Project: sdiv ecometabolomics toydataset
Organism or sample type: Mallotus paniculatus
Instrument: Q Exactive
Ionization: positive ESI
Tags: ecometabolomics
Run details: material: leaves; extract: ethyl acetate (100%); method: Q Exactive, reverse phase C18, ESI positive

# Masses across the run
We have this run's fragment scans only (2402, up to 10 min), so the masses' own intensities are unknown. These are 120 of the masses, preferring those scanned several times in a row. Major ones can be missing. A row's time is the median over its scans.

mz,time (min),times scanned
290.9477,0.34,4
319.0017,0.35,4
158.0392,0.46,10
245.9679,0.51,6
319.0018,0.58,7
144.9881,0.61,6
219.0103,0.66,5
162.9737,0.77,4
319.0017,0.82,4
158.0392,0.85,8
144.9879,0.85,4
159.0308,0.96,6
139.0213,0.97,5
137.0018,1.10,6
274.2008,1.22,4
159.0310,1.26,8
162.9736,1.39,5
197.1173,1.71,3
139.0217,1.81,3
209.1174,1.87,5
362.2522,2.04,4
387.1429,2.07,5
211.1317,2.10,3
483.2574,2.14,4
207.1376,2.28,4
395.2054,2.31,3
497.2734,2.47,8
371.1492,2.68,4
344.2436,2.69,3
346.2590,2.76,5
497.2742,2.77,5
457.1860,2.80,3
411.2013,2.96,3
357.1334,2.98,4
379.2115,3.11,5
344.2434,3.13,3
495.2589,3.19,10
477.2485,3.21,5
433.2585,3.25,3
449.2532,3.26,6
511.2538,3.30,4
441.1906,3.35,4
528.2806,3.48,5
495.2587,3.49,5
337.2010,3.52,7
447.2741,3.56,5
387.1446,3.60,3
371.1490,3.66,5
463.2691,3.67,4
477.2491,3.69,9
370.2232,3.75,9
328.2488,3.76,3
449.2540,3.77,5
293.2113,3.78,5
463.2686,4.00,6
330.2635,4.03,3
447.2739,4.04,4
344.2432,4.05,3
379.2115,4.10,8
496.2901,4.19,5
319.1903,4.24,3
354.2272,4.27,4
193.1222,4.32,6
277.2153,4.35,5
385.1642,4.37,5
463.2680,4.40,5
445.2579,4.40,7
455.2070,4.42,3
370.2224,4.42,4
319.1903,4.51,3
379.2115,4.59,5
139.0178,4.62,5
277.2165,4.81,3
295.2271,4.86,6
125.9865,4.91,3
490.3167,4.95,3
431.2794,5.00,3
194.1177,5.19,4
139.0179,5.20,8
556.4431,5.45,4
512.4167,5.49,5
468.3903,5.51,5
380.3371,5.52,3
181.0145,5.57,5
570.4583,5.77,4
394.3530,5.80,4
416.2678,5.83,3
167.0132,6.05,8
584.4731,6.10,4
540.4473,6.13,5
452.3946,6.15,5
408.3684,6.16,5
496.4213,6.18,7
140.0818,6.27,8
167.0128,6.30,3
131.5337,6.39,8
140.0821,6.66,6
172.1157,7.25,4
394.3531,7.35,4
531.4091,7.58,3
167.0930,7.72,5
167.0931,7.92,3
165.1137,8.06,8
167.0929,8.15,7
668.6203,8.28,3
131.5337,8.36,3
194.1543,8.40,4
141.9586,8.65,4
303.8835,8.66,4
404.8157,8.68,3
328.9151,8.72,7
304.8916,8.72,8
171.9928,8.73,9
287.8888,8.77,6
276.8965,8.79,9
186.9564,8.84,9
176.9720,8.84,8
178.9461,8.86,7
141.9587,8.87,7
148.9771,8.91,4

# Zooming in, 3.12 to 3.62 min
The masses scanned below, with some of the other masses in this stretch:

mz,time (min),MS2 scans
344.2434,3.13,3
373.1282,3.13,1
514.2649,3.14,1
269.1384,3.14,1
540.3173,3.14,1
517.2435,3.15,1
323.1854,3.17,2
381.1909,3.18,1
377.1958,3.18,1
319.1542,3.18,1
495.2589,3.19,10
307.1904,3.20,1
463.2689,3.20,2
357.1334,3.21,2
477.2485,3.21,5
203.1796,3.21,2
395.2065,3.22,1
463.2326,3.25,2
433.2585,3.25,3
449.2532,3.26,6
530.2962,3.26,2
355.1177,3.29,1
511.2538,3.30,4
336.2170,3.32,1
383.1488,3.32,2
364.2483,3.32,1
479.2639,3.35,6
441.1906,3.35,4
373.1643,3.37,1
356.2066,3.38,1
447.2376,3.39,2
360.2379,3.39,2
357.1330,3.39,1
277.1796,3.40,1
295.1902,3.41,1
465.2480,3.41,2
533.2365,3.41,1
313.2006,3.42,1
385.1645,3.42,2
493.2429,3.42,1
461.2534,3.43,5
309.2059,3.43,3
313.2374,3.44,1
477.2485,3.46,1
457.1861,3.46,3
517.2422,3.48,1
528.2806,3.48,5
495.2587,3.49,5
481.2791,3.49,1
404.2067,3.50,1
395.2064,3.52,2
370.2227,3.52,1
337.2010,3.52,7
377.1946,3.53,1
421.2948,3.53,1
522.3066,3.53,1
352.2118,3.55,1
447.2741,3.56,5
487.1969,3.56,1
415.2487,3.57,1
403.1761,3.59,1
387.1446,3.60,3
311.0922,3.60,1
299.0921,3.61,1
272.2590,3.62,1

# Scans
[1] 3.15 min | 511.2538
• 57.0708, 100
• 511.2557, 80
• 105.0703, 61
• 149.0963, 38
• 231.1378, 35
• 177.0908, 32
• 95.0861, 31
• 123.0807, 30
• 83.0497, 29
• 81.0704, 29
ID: Assigned product ions: 231.1378 C15H19O2+, 177.0908 C11H13O2+, 149.0963 C10H13O+, 105.0703 C8H9+, 95.0861 C7H11+, 57.0708 C4H9+. Ion formula C26H39O10+; adduct and structure open. (p = 0.97)

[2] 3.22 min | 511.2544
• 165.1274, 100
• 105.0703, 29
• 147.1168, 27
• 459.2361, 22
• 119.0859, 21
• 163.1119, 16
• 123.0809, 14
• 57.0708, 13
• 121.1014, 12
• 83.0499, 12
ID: Fragments: 165.1274 C11H17O+, 147.1168 C11H15+, 105.0703 C8H9+. Best ion formula, uncertain: C26H39O10+. (p = 0.57)

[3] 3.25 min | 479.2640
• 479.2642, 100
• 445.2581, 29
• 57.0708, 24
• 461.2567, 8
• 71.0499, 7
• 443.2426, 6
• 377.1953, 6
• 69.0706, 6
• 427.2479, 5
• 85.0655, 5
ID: Assigned product ions: 461.2567 C26H37O7+, 57.0708 C4H9+. Ion formula C26H39O8+; adduct and structure open. (p = 0.98)

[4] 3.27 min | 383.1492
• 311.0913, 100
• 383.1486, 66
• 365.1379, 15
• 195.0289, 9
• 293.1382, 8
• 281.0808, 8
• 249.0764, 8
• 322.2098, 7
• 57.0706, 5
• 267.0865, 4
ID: Assigned ions: 365.1379 C22H21O5+, 311.0913 C18H15O5+, 195.0289 C9H7O5+. Best ion formula, uncertain: C22H23O6+. (p = 0.53)

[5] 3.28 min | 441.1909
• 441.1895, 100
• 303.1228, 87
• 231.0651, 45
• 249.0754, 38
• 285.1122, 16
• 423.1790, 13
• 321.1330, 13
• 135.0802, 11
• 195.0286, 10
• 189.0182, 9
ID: Assigned ions: 303.1228 C17H19O5+, 249.0754 C13H13O5+, 231.0651 C13H11O4+. Ion C25H29O7+, likely [M+H]+ of C25H28O7; structure open. (p = 0.85)

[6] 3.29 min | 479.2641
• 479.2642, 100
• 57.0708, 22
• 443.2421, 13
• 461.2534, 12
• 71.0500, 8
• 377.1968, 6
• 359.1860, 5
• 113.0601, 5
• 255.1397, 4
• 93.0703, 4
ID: Ion formula C26H39O8+; adduct and structure open. (p = 0.97)

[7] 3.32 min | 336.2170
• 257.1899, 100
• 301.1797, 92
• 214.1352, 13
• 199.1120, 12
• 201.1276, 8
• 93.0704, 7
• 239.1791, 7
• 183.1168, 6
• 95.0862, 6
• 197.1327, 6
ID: Best ion formula, uncertain: C19H30NO4+. (p = 0.86)

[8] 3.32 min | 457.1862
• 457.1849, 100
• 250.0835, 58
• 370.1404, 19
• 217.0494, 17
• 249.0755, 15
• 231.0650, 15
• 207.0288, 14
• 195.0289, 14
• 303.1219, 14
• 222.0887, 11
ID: Fragments: 249.0755 C13H13O5+, 217.0494 C12H9O4+. Best ion formula, uncertain: C25H29O8+. (p = 0.59)

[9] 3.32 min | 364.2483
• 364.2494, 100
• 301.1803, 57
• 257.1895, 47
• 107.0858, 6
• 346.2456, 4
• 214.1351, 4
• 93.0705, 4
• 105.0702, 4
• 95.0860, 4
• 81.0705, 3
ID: Assigned ions: 301.1803 C19H25O3+, 257.1895 C18H25O+, 107.0858 C8H11+, 105.0702 C8H9+, 95.0860 C7H11+, 93.0705 C7H9+. Ion formula C21H34NO4+; adduct and structure open. (p = 0.97) Class: Steroids and steroid derivatives.

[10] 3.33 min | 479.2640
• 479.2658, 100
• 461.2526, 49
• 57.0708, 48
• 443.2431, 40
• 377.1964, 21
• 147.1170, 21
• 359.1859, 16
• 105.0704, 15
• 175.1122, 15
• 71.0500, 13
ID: Assigned product ions: 461.2526 C26H37O7+, 443.2431 C26H35O6+, 377.1964 C21H29O6+, 359.1859 C21H27O5+, 147.1170 C11H15+, 57.0708 C4H9+. Ion formula C26H39O8+; adduct and structure open. (p = 0.97)

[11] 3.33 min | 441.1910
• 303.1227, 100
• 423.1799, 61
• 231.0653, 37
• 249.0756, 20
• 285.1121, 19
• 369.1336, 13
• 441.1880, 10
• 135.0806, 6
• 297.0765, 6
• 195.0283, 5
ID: Assigned ions: 423.1799 C25H27O6+, 303.1227 C17H19O5+, 249.0756 C13H13O5+, 231.0653 C13H11O4+. Ion formula C25H29O7+; adduct and structure open. (p = 1.00)

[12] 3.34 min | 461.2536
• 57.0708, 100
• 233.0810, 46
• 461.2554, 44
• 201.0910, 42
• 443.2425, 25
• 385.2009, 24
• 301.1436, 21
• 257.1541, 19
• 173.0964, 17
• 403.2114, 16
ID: Fragments: 443.2425 C26H35O6+, 233.0810 C13H13O4+, 201.0910 C13H13O2+, 57.0708 C4H9+. Ion formula C26H37O7+; adduct and structure open. (p = 0.99)

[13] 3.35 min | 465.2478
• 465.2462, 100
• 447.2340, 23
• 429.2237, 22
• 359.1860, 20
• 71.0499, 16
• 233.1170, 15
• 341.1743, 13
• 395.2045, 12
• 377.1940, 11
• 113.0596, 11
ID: Assigned ions: 359.1860 C21H27O5+, 233.1170 C14H17O3+, 113.0596 C6H9O2+, 71.0499 C4H7O+. Best ion formula, uncertain: C25H37O8+. (p = 0.89)

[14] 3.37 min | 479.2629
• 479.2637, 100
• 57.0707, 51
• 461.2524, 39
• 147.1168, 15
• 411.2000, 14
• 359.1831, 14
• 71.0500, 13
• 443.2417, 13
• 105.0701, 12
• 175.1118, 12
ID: Peaks explained: 461.2524 C26H37O7+, 57.0707 C4H9+. Best ion formula, uncertain: C26H39O8+. (p = 0.80)

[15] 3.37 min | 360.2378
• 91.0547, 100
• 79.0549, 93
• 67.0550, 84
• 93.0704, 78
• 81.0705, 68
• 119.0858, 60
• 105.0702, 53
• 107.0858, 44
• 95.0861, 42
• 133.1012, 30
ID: Fragments: 119.0858 C9H11+, 93.0704 C7H9+, 91.0547 C7H7+, 81.0705 C6H9+, 79.0549 C6H7+, 67.0550 C5H7+. Ion C18H34NO6+, likely [M+NH4]+ of C18H30O6; structure open. (p = 0.97)

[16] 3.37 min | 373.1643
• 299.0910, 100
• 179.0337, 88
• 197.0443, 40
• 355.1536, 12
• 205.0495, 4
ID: Fragment formulas: 355.1536 C21H23O5+, 299.0910 C17H15O5+, 205.0495 C11H9O4+, 197.0443 C9H9O5+, 179.0337 C9H7O4+. Ion C21H25O6+, likely [M+H]+ of C21H24O6; structure open. (p = 0.99)

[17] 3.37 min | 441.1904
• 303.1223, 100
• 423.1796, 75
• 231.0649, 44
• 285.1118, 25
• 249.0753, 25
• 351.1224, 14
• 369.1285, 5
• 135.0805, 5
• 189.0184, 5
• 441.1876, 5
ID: Assigned product ions: 423.1796 C25H27O6+, 303.1223 C17H19O5+, 231.0649 C13H11O4+. Ion C25H29O7+, likely [M+H]+ of C25H28O7; structure open. (p = 0.87)

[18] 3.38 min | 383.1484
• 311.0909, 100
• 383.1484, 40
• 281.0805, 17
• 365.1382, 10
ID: Peaks explained: 311.0909 C18H15O5+, 281.0805 C17H13O4+. Best ion formula, uncertain: C22H23O6+. (p = 0.53)

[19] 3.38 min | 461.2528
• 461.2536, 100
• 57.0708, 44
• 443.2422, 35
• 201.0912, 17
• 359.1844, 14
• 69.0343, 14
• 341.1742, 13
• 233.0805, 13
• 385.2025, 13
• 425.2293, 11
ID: Ion formula C26H37O7+; adduct and structure open. (p = 0.99)

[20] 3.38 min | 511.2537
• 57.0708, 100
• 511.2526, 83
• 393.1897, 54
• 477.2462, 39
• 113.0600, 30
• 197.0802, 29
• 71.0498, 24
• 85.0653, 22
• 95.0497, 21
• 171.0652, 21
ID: Fragments: 393.1897 C21H29O7+, 197.0802 C10H13O4+, 113.0600 C6H9O2+, 57.0708 C4H9+. Best ion formula, uncertain: C26H39O10+. (p = 0.83)

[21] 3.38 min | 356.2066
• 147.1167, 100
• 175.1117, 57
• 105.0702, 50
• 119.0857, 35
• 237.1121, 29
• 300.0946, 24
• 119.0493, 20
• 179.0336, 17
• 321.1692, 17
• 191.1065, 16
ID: Peaks explained: 175.1117 C12H15O+, 147.1167 C11H15+. Best ion formula, uncertain: C18H30NO6+. (p = 0.58)

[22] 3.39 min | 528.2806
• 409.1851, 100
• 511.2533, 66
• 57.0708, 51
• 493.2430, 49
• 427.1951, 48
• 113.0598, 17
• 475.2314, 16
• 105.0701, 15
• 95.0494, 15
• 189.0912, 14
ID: Fragments: 511.2533 C26H39O10+, 409.1851 C21H29O8+, 57.0708 C4H9+. Best ion formula, uncertain: C26H42NO10+. (p = 0.59)

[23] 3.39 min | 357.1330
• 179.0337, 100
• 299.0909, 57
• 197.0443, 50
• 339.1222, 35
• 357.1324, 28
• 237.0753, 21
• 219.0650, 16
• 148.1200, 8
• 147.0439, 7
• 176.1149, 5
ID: Fragments: 339.1222 C20H19O5+, 299.0909 C17H15O5+, 237.0753 C12H13O5+, 219.0650 C12H11O4+, 197.0443 C9H9O5+, 179.0337 C9H7O4+. Ion C20H21O6+, likely [M+H]+ of C20H20O6; structure open. (p = 0.84)

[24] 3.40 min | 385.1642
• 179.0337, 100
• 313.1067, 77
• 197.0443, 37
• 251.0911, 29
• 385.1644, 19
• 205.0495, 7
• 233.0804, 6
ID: Peaks explained: 313.1067 C18H17O5+, 251.0911 C13H15O5+, 197.0443 C9H9O5+, 179.0337 C9H7O4+. Ion C22H25O6+, likely [M+H]+ of C22H24O6; structure open. (p = 0.71)

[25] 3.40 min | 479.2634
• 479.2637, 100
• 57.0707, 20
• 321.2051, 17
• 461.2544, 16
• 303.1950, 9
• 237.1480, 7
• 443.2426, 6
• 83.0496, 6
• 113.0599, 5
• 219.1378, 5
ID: Fragment formulas: 461.2544 C26H37O7+, 321.2051 C19H29O4+, 303.1950 C19H27O3+, 57.0707 C4H9+. Best ion formula, uncertain: C26H39O8+. (p = 0.61)

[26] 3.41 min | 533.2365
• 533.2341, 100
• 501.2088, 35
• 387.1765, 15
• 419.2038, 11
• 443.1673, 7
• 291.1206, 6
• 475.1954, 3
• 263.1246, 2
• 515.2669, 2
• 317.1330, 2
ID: Ion formula C26H38NaO10+; adduct and structure open. Another ion of the same compound would help confirm this. (p = 0.95)

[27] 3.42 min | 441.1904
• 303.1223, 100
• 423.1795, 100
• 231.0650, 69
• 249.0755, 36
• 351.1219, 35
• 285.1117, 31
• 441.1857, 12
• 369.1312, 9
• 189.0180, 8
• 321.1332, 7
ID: Assigned ions: 423.1795 C25H27O6+, 303.1223 C17H19O5+, 231.0650 C13H11O4+. Ion C25H29O7+, likely [M+H]+ of C25H28O7; structure open. (p = 0.87)

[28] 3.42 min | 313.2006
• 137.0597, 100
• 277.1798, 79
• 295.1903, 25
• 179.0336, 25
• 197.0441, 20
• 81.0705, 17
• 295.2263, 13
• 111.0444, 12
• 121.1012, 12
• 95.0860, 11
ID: Peaks explained: 295.1903 C17H27O4+, 277.1798 C17H25O3+, 137.0597 C8H9O2+. Ion C17H29O5+, likely [M+H]+ of C17H28O5; structure open. (p = 0.91).
Ranked candidates for C17H28O5 [M+H]+:
11-(2-hydroxy-3,4-dimethyl-5-oxofuran-2-yl)undecanoic acid, CC1=C(C)C(O)(CCCCCCCCCCC(=O)O)OC1=O, p=46%
none of these, p=54%

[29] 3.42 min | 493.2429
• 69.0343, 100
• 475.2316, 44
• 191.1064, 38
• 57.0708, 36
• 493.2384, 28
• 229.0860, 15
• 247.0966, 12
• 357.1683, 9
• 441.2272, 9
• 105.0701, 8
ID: Best ion formula, uncertain: C26H37O9+. Another ion of the same compound would help confirm this. (p = 0.76)

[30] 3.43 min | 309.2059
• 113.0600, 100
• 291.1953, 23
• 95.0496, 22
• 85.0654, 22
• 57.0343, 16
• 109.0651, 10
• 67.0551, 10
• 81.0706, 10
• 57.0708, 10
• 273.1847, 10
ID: Fragment formulas: 291.1953 C18H27O3+, 113.0600 C6H9O2+, 95.0496 C6H7O+. Ion formula C18H29O4+; adduct and structure open. (p = 0.97).
Ranked candidates for C18H28O4 [M+H]+:
9-L1-PhytoP (LMFA02030005), CCC1=C(C=CC(O)CCCCCCCC(=O)O)CCC1=O, p=11%
none of these, p=89%

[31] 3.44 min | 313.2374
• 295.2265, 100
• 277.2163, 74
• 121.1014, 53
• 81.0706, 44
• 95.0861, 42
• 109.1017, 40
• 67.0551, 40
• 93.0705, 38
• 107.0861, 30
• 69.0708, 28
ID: Fragment formulas: 295.2265 C18H31O3+, 277.2163 C18H29O2+, 121.1014 C9H13+, 81.0706 C6H9+. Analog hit: FA 18:2;O3 | [M+H-H2O]+ | delta +2.0157 | +H2. (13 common, 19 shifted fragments) Ion formula C18H33O4+. Probably two more hydrogens (a reduced form); the site is not known. The scaffold is a hypothesis.

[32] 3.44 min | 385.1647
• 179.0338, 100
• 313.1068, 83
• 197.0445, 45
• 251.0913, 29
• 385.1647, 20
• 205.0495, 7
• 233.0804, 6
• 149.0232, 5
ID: Peaks explained: 313.1068 C18H17O5+, 197.0445 C9H9O5+, 179.0338 C9H7O4+. Ion formula C22H25O6+; adduct and structure open. (p = 0.99)

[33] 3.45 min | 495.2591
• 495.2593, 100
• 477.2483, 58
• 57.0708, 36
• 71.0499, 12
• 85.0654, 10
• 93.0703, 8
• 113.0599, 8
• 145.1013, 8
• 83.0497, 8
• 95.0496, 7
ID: Assigned ions: 477.2483 C26H37O8+, 71.0499 C4H7O+, 57.0708 C4H9+. Best ion formula, uncertain: C26H39O9+. (p = 0.78)

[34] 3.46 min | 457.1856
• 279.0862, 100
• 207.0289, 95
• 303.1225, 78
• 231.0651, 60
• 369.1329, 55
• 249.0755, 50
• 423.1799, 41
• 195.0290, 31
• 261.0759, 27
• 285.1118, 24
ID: Assigned product ions: 303.1225 C17H19O5+, 279.0862 C14H15O6+, 231.0651 C13H11O4+, 207.0289 C10H7O5+. Ion C25H29O8+, likely [M+H]+ of C25H28O8; structure open. (p = 0.95)

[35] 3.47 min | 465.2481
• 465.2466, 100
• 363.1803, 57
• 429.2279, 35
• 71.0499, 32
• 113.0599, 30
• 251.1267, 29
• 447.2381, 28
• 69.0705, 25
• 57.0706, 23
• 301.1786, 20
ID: Assigned ions: 429.2279 C25H33O6+, 363.1803 C20H27O6+, 71.0499 C4H7O+. Best ion formula, uncertain: C25H37O8+. (p = 0.88)

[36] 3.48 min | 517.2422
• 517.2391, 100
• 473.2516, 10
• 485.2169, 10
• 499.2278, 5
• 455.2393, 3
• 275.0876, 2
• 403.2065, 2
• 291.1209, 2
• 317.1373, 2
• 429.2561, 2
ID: Mass differences fit CH4O to 485.2169, CO2 to 473.2516.

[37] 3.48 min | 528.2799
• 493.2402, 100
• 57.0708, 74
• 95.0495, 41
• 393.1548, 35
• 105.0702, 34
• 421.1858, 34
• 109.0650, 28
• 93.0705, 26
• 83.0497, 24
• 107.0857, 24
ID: Ion C26H42NO10+, likely [M+NH4]+ of C26H38O10; structure open. A better scan would help confirm this. (p = 0.85)

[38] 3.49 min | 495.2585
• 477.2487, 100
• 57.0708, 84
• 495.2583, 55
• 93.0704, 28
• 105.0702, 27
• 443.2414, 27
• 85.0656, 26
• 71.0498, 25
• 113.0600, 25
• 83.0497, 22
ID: Fragment formulas: 477.2487 C26H37O8+, 93.0704 C7H9+, 57.0708 C4H9+. Best ion formula, uncertain: C26H39O9+. (p = 0.78)

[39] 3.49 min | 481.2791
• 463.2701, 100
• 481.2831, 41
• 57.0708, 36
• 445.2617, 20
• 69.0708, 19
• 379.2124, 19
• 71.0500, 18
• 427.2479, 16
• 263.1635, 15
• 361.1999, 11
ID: Ranked ion formulas (unconfirmed): C26H41O8+ 0.89. If right, neutral C26H40O8, [M+H]+. Mass differences fit H2O to 463.2701, 3 H2O to 427.2479. By mass alone: 71.0500 C4H7O+, 69.0708 C5H9+, 57.0708 C4H9+.

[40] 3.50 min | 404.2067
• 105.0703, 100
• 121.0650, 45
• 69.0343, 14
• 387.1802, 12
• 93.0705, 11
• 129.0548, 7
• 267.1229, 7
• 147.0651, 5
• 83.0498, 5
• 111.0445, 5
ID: Peaks explained: 121.0650 C8H9O+, 105.0703 C8H9+. Ion C22H30NO6+, likely [M+NH4]+ of C22H26O6; structure open. (p = 0.98).
Ranked candidates for C22H26O6 [M+NH4]+:
Cc1ccc(C2OC3COC(c4ccc(C)cc4)OC3C(C(O)CO)O2)cc1, p=47%
Cc1ccc(C2OCC(C(O)C(O)C3COC(c4ccc(C)cc4)O3)O2)cc1, p=9%
Cc1ccccc1C1OC2COC(c3ccccc3C)OC2C(C(O)CO)O1, p=4%
Cc1ccc(C2OCC(C3OC(c4ccc(C)cc4)OC3C(O)CO)O2)cc1, p=3%
none of these, p=37%

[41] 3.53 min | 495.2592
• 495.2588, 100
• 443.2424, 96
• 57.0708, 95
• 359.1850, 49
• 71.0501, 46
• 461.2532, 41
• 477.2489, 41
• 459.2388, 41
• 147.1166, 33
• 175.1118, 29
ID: Peaks explained: 477.2489 C26H37O8+, 459.2388 C26H35O7+, 359.1850 C21H27O5+, 147.1166 C11H15+, 71.0501 C4H7O+, 57.0708 C4H9+. Best ion formula, uncertain: C26H39O9+. (p = 0.78)

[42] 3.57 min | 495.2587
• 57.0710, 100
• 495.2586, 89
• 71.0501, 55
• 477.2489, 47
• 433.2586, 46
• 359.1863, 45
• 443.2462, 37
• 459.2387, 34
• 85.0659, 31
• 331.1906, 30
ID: Fragment formulas: 477.2489 C26H37O8+, 433.2586 C25H37O6+, 71.0501 C4H7O+, 57.0710 C4H9+. Best ion formula, uncertain: C26H39O9+. (p = 0.78)

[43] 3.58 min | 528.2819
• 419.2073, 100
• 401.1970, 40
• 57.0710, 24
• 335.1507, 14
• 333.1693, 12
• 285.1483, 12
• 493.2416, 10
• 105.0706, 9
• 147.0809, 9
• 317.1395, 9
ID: Assigned product ions: 419.2073 C23H31O7+, 401.1970 C23H29O6+, 57.0710 C4H9+. Ion C26H42NO10+, likely [M+NH4]+ of C26H38O10; structure open. (p = 0.93)

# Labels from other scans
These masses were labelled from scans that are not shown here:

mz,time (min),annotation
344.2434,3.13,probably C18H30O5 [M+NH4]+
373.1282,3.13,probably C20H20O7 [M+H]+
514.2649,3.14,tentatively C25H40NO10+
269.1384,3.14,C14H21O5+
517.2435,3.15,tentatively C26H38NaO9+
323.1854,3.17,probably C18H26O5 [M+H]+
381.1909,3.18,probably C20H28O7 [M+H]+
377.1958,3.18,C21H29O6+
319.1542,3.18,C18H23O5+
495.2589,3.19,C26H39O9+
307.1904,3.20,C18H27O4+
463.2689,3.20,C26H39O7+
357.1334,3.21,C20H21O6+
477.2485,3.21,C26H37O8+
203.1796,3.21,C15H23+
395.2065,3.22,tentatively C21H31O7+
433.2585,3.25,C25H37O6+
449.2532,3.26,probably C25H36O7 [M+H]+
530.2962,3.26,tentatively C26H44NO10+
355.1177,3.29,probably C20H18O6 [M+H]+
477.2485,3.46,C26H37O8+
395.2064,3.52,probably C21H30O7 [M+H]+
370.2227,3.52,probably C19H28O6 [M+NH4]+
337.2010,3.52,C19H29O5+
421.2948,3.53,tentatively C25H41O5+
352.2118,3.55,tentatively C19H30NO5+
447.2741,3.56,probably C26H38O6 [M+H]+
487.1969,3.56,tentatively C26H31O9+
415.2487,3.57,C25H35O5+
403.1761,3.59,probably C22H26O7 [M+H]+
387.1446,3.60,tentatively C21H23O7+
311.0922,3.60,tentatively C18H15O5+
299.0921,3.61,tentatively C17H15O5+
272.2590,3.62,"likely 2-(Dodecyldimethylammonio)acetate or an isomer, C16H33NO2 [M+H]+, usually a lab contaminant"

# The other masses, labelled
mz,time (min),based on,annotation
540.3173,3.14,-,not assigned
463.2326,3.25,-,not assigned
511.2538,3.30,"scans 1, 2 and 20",C26H39O10+
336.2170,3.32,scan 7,tentatively C19H30NO4+
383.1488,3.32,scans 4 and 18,tentatively C22H23O6+
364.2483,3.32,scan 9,C21H34NO4+
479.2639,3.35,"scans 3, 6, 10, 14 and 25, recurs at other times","C26H39O8+ (perhaps background, or a peak's tail)"
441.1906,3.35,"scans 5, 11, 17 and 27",probably C25H28O7 [M+H]+
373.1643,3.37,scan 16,probably C21H24O6 [M+H]+
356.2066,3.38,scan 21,tentatively C18H30NO6+
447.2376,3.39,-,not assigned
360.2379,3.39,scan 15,probably C18H30O6 [M+NH4]+
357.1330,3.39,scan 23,probably C20H20O6 [M+H]+
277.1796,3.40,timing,probably [M+H-2H2O]+ of the molecule that gives 313.2006 (C17H28O5)
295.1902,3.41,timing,probably [M+H-H2O]+ of the molecule that gives 313.2006 (C17H28O5)
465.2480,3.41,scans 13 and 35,tentatively C25H37O8+
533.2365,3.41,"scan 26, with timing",probably [M+Na]+ of the molecule that gives 528.2806 (C26H38O10)
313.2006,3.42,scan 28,probably C17H28O5 [M+H]+
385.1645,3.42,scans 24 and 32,probably C22H24O6 [M+H]+
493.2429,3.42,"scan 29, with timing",probably [M+H-H2O]+ of the molecule that gives 528.2806 (C26H38O10)
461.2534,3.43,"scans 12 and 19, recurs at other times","C26H37O7+ (perhaps background, or a peak's tail)"
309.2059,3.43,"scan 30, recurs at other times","C18H29O4+ (perhaps background, or a peak's tail)"
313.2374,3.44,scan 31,C18H33O4+
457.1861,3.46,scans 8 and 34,probably C25H28O8 [M+H]+
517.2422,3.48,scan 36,not assigned
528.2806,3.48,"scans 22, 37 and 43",probably C26H38O10 [M+NH4]+
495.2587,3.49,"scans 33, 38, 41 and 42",tentatively C26H39O9+
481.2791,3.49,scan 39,not assigned
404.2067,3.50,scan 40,probably C22H26O6 [M+NH4]+
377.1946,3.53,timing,probably [M+H-H2O]+ of the molecule that gives 395.2064 (C21H30O7)
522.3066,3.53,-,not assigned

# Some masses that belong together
- At 3.42 min, 3 masses probably come from one molecule, C17H28O5: 313.2006 [M+H]+, 295.1902 [M+H-H2O]+ and 277.1796 [M+H-2H2O]+.
- At 3.48 min, 3 masses probably come from one molecule, C26H38O10: 528.2806 [M+NH4]+, 533.2365 [M+Na]+ and 493.2429 [M+H-H2O]+.
- At 3.52 min, 2 masses probably come from one molecule, C21H30O7: 395.2064 [M+H]+ and 377.1946 [M+H-H2O]+.